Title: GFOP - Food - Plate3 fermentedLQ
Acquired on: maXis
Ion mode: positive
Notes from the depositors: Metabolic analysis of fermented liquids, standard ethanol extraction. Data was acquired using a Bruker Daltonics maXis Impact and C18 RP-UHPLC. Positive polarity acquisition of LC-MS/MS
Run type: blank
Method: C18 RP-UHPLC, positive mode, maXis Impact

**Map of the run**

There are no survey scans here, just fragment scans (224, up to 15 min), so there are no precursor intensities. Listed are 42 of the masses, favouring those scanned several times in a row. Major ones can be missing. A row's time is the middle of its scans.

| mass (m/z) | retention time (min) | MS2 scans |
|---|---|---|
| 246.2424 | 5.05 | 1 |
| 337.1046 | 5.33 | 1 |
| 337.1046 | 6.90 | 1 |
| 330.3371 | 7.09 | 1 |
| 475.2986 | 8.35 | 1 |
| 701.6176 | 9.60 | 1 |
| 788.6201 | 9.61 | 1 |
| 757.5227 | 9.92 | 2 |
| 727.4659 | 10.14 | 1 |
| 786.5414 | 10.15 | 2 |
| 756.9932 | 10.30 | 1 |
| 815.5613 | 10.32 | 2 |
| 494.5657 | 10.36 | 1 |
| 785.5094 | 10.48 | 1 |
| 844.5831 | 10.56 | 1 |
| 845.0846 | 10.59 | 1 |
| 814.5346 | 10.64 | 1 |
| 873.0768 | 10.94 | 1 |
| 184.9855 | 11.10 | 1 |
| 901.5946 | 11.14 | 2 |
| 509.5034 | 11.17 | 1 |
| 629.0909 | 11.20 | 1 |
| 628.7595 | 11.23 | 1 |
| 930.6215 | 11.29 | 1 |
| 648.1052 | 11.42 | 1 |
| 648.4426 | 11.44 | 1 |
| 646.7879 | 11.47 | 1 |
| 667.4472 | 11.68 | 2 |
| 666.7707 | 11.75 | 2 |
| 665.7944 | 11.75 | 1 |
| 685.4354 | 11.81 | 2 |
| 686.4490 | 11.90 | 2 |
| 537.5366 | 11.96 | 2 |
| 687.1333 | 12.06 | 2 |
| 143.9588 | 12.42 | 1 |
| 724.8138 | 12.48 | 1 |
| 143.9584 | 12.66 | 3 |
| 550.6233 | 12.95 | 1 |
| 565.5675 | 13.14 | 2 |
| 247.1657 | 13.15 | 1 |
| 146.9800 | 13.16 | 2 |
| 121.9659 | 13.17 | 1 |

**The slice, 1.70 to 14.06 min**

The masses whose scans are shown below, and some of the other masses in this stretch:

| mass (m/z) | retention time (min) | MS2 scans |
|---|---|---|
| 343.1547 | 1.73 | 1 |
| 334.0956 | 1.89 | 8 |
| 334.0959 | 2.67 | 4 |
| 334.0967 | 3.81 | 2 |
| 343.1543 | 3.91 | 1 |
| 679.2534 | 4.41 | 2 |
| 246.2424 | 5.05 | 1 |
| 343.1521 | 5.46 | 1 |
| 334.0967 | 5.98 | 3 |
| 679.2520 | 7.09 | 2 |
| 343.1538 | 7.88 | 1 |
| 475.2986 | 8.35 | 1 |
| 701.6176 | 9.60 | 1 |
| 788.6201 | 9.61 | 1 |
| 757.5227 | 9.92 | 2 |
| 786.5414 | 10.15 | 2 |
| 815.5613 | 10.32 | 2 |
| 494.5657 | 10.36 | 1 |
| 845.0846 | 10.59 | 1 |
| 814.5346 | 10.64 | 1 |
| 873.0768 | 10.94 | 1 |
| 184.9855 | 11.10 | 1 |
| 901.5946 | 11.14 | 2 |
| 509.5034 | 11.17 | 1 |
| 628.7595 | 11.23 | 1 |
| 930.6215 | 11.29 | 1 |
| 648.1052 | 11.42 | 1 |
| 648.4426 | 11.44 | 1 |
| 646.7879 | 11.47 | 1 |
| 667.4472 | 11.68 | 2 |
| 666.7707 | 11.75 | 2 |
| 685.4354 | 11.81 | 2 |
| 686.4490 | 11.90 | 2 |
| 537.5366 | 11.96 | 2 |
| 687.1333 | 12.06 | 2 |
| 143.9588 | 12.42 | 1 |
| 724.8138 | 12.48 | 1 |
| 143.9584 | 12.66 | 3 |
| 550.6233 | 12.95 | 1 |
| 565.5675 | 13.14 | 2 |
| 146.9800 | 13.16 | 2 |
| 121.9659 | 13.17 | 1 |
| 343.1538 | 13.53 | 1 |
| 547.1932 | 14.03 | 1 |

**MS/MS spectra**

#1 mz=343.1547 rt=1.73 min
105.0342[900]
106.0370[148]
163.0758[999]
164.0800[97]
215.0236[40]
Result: Likely Di(propylene glycol) dibenzoate, CC(COCC(C)OC(=O)c1ccccc1)OC(=O)c1ccccc1 or a close isomer (C20H22O5, [M+H]+). Likely class: Benzene and substituted derivatives.
Fragment ions:
105.0342 C7H5O+
163.0758 C10H11O2+
Chance of each structure for C20H22O5 [M+H]+:
Di(propylene glycol) dibenzoate, CC(COCC(C)OC(=O)c1ccccc1)OC(=O)c1ccccc1 (30%)
2-(2-benzoyloxypropoxy)propyl benzoate, CC(COC(=O)c1ccccc1)OCC(C)OC(=O)c1ccccc1 (11%)
3-(3-benzoyloxypropoxy)propyl benzoate, O=C(OCCCOCCCOC(=O)c1ccccc1)c1ccccc1 (10%)
2-(1-benzoyloxypropan-2-yloxy)propyl benzoate, CC(COC(=O)c1ccccc1)OC(C)COC(=O)c1ccccc1 (9%)
none of these (40%)

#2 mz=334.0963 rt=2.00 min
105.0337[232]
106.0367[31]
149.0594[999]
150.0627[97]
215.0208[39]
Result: No confident match or formula.

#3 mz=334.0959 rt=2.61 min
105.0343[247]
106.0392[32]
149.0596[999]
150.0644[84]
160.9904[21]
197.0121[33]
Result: Tentative formulas, best first: C15H17N3O4P+ 0.08.

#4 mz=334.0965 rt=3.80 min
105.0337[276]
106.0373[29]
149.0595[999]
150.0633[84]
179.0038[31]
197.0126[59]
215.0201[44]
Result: Not annotated.

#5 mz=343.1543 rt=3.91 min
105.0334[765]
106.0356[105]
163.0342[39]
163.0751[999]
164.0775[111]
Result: Likely Di(propylene glycol) dibenzoate, CC(COCC(C)OC(=O)c1ccccc1)OC(=O)c1ccccc1 or a close isomer (C20H22O5, [M+H]+). Likely class: Benzene and substituted derivatives.
Fragment ions:
105.0334 C7H5O+
163.0751 C10H11O2+
Chance of each structure for C20H22O5 [M+H]+:
Di(propylene glycol) dibenzoate, CC(COCC(C)OC(=O)c1ccccc1)OC(=O)c1ccccc1 (31%)
2-(2-benzoyloxypropoxy)propyl benzoate, CC(COC(=O)c1ccccc1)OCC(C)OC(=O)c1ccccc1 (11%)
3-(3-benzoyloxypropoxy)propyl benzoate, O=C(OCCCOCCCOC(=O)c1ccccc1)c1ccccc1 (10%)
2-(1-benzoyloxypropan-2-yloxy)propyl benzoate, CC(COC(=O)c1ccccc1)OC(C)COC(=O)c1ccccc1 (9%)
none of these (39%)

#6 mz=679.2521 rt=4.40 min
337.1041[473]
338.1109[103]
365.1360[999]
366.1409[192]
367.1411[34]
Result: Tentative formulas, best first: C40H39O10+ 0.13.

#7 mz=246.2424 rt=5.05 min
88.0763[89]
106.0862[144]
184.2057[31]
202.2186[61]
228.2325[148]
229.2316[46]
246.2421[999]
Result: Ion formula C14H32NO2+; adduct and structure open. Likely class: Fatty Acyls.
Fragment ions:
184.2057 C12H26N+ loss of C2H6O2
202.2186 C12H28NO+ loss of C2H4O
228.2325 C14H30NO+ loss of H2O
246.2421 C14H32NO2+ precursor

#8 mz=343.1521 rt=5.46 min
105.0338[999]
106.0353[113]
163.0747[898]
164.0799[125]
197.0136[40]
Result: Di(propylene glycol) dibenzoate, CC(COCC(C)OC(=O)c1ccccc1)OC(=O)c1ccccc1 or a close isomer (C20H22O5, [M+H]+). Likely class: Benzene and substituted derivatives.
Fragment ions:
105.0338 C7H5O+
163.0747 C10H11O2+
Chance of each structure for C20H22O5 [M+H]+:
Di(propylene glycol) dibenzoate, CC(COCC(C)OC(=O)c1ccccc1)OC(=O)c1ccccc1 (30%)
2-(2-benzoyloxypropoxy)propyl benzoate, CC(COC(=O)c1ccccc1)OCC(C)OC(=O)c1ccccc1 (15%)
3-(3-benzoyloxypropoxy)propyl benzoate, O=C(OCCCOCCCOC(=O)c1ccccc1)c1ccccc1 (11%)
2-(1-benzoyloxypropan-2-yloxy)propyl benzoate, CC(COC(=O)c1ccccc1)OC(C)COC(=O)c1ccccc1 (6%)
none of these (38%)

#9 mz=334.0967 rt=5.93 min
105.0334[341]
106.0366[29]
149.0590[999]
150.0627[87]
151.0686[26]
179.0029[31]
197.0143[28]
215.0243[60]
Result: Not annotated.

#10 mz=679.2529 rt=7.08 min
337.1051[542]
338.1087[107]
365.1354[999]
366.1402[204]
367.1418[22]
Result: Tentative formulas, best first: C40H39O10+ 0.18.

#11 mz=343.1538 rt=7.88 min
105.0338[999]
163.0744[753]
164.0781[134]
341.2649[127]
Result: Tentatively Di(propylene glycol) dibenzoate, CC(COCC(C)OC(=O)c1ccccc1)OC(=O)c1ccccc1 (C20H22O5, [M+H]+). Likely class: Benzene and substituted derivatives.
Fragment ions:
105.0338 C7H5O+
163.0744 C10H11O2+
Chance of each structure for C20H22O5 [M+H]+:
Di(propylene glycol) dibenzoate, CC(COCC(C)OC(=O)c1ccccc1)OC(=O)c1ccccc1 (52%)
3-(3-benzoyloxypropoxy)propyl benzoate, O=C(OCCCOCCCOC(=O)c1ccccc1)c1ccccc1 (22%)
2-(2-benzoyloxypropoxy)propyl benzoate, CC(COC(=O)c1ccccc1)OCC(C)OC(=O)c1ccccc1 (13%)
3-(2-benzoyloxypropoxy)propyl benzoate, CC(COCCCOC(=O)c1ccccc1)OC(=O)c1ccccc1 (8%)
none of these (5%)

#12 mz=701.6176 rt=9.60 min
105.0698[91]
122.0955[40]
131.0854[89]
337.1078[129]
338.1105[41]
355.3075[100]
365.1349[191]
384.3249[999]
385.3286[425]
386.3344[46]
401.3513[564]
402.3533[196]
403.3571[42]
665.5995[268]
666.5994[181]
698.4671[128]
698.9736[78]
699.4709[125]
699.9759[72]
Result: Best ion formula, uncertain: C44H81N2O4+. Likely class: Fatty Acyls.
Fragment ions:
105.0698 C8H9+
122.0955 C8H12N+
131.0854 C10H11+
384.3249 C26H42NO+
401.3513 C26H45N2O+
665.5995 C44H77N2O2+ loss of 2 H2O
Chance of each structure for C44H80N2O4 [M+H]+:
CCCCCCC(O)CCCCCCCCCCC(=O)NCc1cccc(CNC(=O)CCCCCCCCCCC(O)CCCCCC)c1 (28%)
CCCCCCC(O)CCCCCCCCCCC(=O)NCc1ccc(CNC(=O)CCCCCCCCCCC(O)CCCCCC)cc1 (17%)
CCCCCCCC(O)CCCCCCCCCC(=O)NCc1cccc(CNC(=O)CCCCCCCCCC(O)CCCCCCC)c1 (3%)
none of these (52%)

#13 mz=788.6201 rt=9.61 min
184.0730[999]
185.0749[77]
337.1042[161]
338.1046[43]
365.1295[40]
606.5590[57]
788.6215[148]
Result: [M+H]+ of PC 36:1, C44H86NO8P (rule-based lipid annotation).
Fragment ions:
184.0730 C5H15NO4P+
788.6215 C44H87NO8P+ precursor

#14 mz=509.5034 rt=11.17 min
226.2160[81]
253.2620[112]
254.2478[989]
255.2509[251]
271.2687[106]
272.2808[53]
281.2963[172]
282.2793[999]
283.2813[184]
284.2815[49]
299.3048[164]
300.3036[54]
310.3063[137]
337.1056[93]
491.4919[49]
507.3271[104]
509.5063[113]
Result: Ion C32H65N2O2+, likely [M+H]+ of C32H64N2O2; structure open. Likely class: Fatty Acyls.
Fragment ions:
226.2160 C14H28NO+
254.2478 C16H32NO+
281.2963 C18H37N2+
282.2793 C18H36NO+
299.3048 C18H39N2O+
491.4919 C32H63N2O+ loss of H2O
509.5063 C32H65N2O2+ precursor
Chance of each structure for C32H64N2O2 [M+H]+:
N-[2-(tetradecanoylamino)ethyl]hexadecanamide, CCCCCCCCCCCCCCCC(=O)NCCNC(=O)CCCCCCCCCCCCC (50%)
none of these (50%)

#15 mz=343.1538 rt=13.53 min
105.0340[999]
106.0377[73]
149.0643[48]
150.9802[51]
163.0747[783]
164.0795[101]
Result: Likely Di(propylene glycol) dibenzoate, CC(COCC(C)OC(=O)c1ccccc1)OC(=O)c1ccccc1 or a close isomer (C20H22O5, [M+H]+). Likely class: Benzene and substituted derivatives.
Fragment ions:
105.0340 C7H5O+
163.0747 C10H11O2+
Chance of each structure for C20H22O5 [M+H]+:
Di(propylene glycol) dibenzoate, CC(COCC(C)OC(=O)c1ccccc1)OC(=O)c1ccccc1 (30%)
2-(2-benzoyloxypropoxy)propyl benzoate, CC(COC(=O)c1ccccc1)OCC(C)OC(=O)c1ccccc1 (11%)
3-(3-benzoyloxypropoxy)propyl benzoate, O=C(OCCCOCCCOC(=O)c1ccccc1)c1ccccc1 (10%)
2-(1-benzoyloxypropan-2-yloxy)propyl benzoate, CC(COC(=O)c1ccccc1)OC(C)COC(=O)c1ccccc1 (9%)
none of these (40%)

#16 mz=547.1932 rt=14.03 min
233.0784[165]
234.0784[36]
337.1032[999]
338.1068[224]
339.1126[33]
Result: Tentative formulas, best first: C26H31N2O11+ 0.10.

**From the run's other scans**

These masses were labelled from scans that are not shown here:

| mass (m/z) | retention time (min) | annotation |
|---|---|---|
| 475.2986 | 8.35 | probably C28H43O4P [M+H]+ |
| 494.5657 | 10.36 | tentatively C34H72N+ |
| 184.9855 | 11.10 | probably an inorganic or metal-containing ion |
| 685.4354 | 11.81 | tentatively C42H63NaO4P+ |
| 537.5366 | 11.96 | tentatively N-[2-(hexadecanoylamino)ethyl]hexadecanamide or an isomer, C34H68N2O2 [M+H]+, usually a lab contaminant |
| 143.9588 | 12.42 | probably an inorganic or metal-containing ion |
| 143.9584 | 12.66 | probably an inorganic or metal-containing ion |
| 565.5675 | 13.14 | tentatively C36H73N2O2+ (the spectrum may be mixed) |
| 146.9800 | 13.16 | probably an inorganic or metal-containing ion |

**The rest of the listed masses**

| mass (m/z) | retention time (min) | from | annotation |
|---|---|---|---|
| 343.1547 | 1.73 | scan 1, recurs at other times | likely Di(propylene glycol) dibenzoate or an isomer, C20H22O5 [M+H]+, usually a lab contaminant (perhaps background, or a peak's tail) |
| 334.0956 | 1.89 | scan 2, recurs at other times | unknown (perhaps background, or a peak's tail) |
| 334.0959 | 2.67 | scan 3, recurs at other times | unknown (perhaps background, or a peak's tail) |
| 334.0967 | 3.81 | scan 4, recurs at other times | unknown (perhaps background, or a peak's tail) |
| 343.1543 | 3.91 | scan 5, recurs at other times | likely Di(propylene glycol) dibenzoate or an isomer, C20H22O5 [M+H]+, usually a lab contaminant (perhaps background, or a peak's tail) |
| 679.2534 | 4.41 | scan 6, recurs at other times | unknown (perhaps background, or a peak's tail) |
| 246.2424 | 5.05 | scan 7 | C14H32NO2+ |
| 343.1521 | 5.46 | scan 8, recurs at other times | Di(propylene glycol) dibenzoate or an isomer, C20H22O5 [M+H]+, usually a lab contaminant (perhaps background, or a peak's tail) |
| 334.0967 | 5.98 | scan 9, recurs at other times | unknown (perhaps background, or a peak's tail) |
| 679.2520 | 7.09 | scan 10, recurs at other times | unknown (perhaps background, or a peak's tail) |
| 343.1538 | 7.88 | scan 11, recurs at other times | tentatively Di(propylene glycol) dibenzoate, C20H22O5 [M+H]+, usually a lab contaminant (perhaps background, or a peak's tail) |
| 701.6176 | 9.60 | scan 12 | tentatively C44H81N2O4+ |
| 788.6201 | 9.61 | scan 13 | PC 36:1, C44H86NO8P [M+H]+ |
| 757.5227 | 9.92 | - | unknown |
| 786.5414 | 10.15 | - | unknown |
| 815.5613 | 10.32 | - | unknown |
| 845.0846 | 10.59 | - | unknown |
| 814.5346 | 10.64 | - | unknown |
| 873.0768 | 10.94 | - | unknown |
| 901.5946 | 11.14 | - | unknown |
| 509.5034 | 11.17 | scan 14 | probably C32H64N2O2 [M+H]+ |
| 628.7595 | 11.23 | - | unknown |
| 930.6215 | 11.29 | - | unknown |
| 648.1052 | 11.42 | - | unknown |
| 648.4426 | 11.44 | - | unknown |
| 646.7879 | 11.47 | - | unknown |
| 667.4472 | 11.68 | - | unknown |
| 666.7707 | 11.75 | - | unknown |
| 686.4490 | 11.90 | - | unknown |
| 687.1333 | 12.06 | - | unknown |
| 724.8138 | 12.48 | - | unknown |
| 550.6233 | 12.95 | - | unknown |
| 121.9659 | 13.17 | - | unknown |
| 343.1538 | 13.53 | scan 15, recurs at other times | likely Di(propylene glycol) dibenzoate or an isomer, C20H22O5 [M+H]+, usually a lab contaminant (perhaps background, or a peak's tail) |
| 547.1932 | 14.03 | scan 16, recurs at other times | unknown (perhaps background, or a peak's tail) |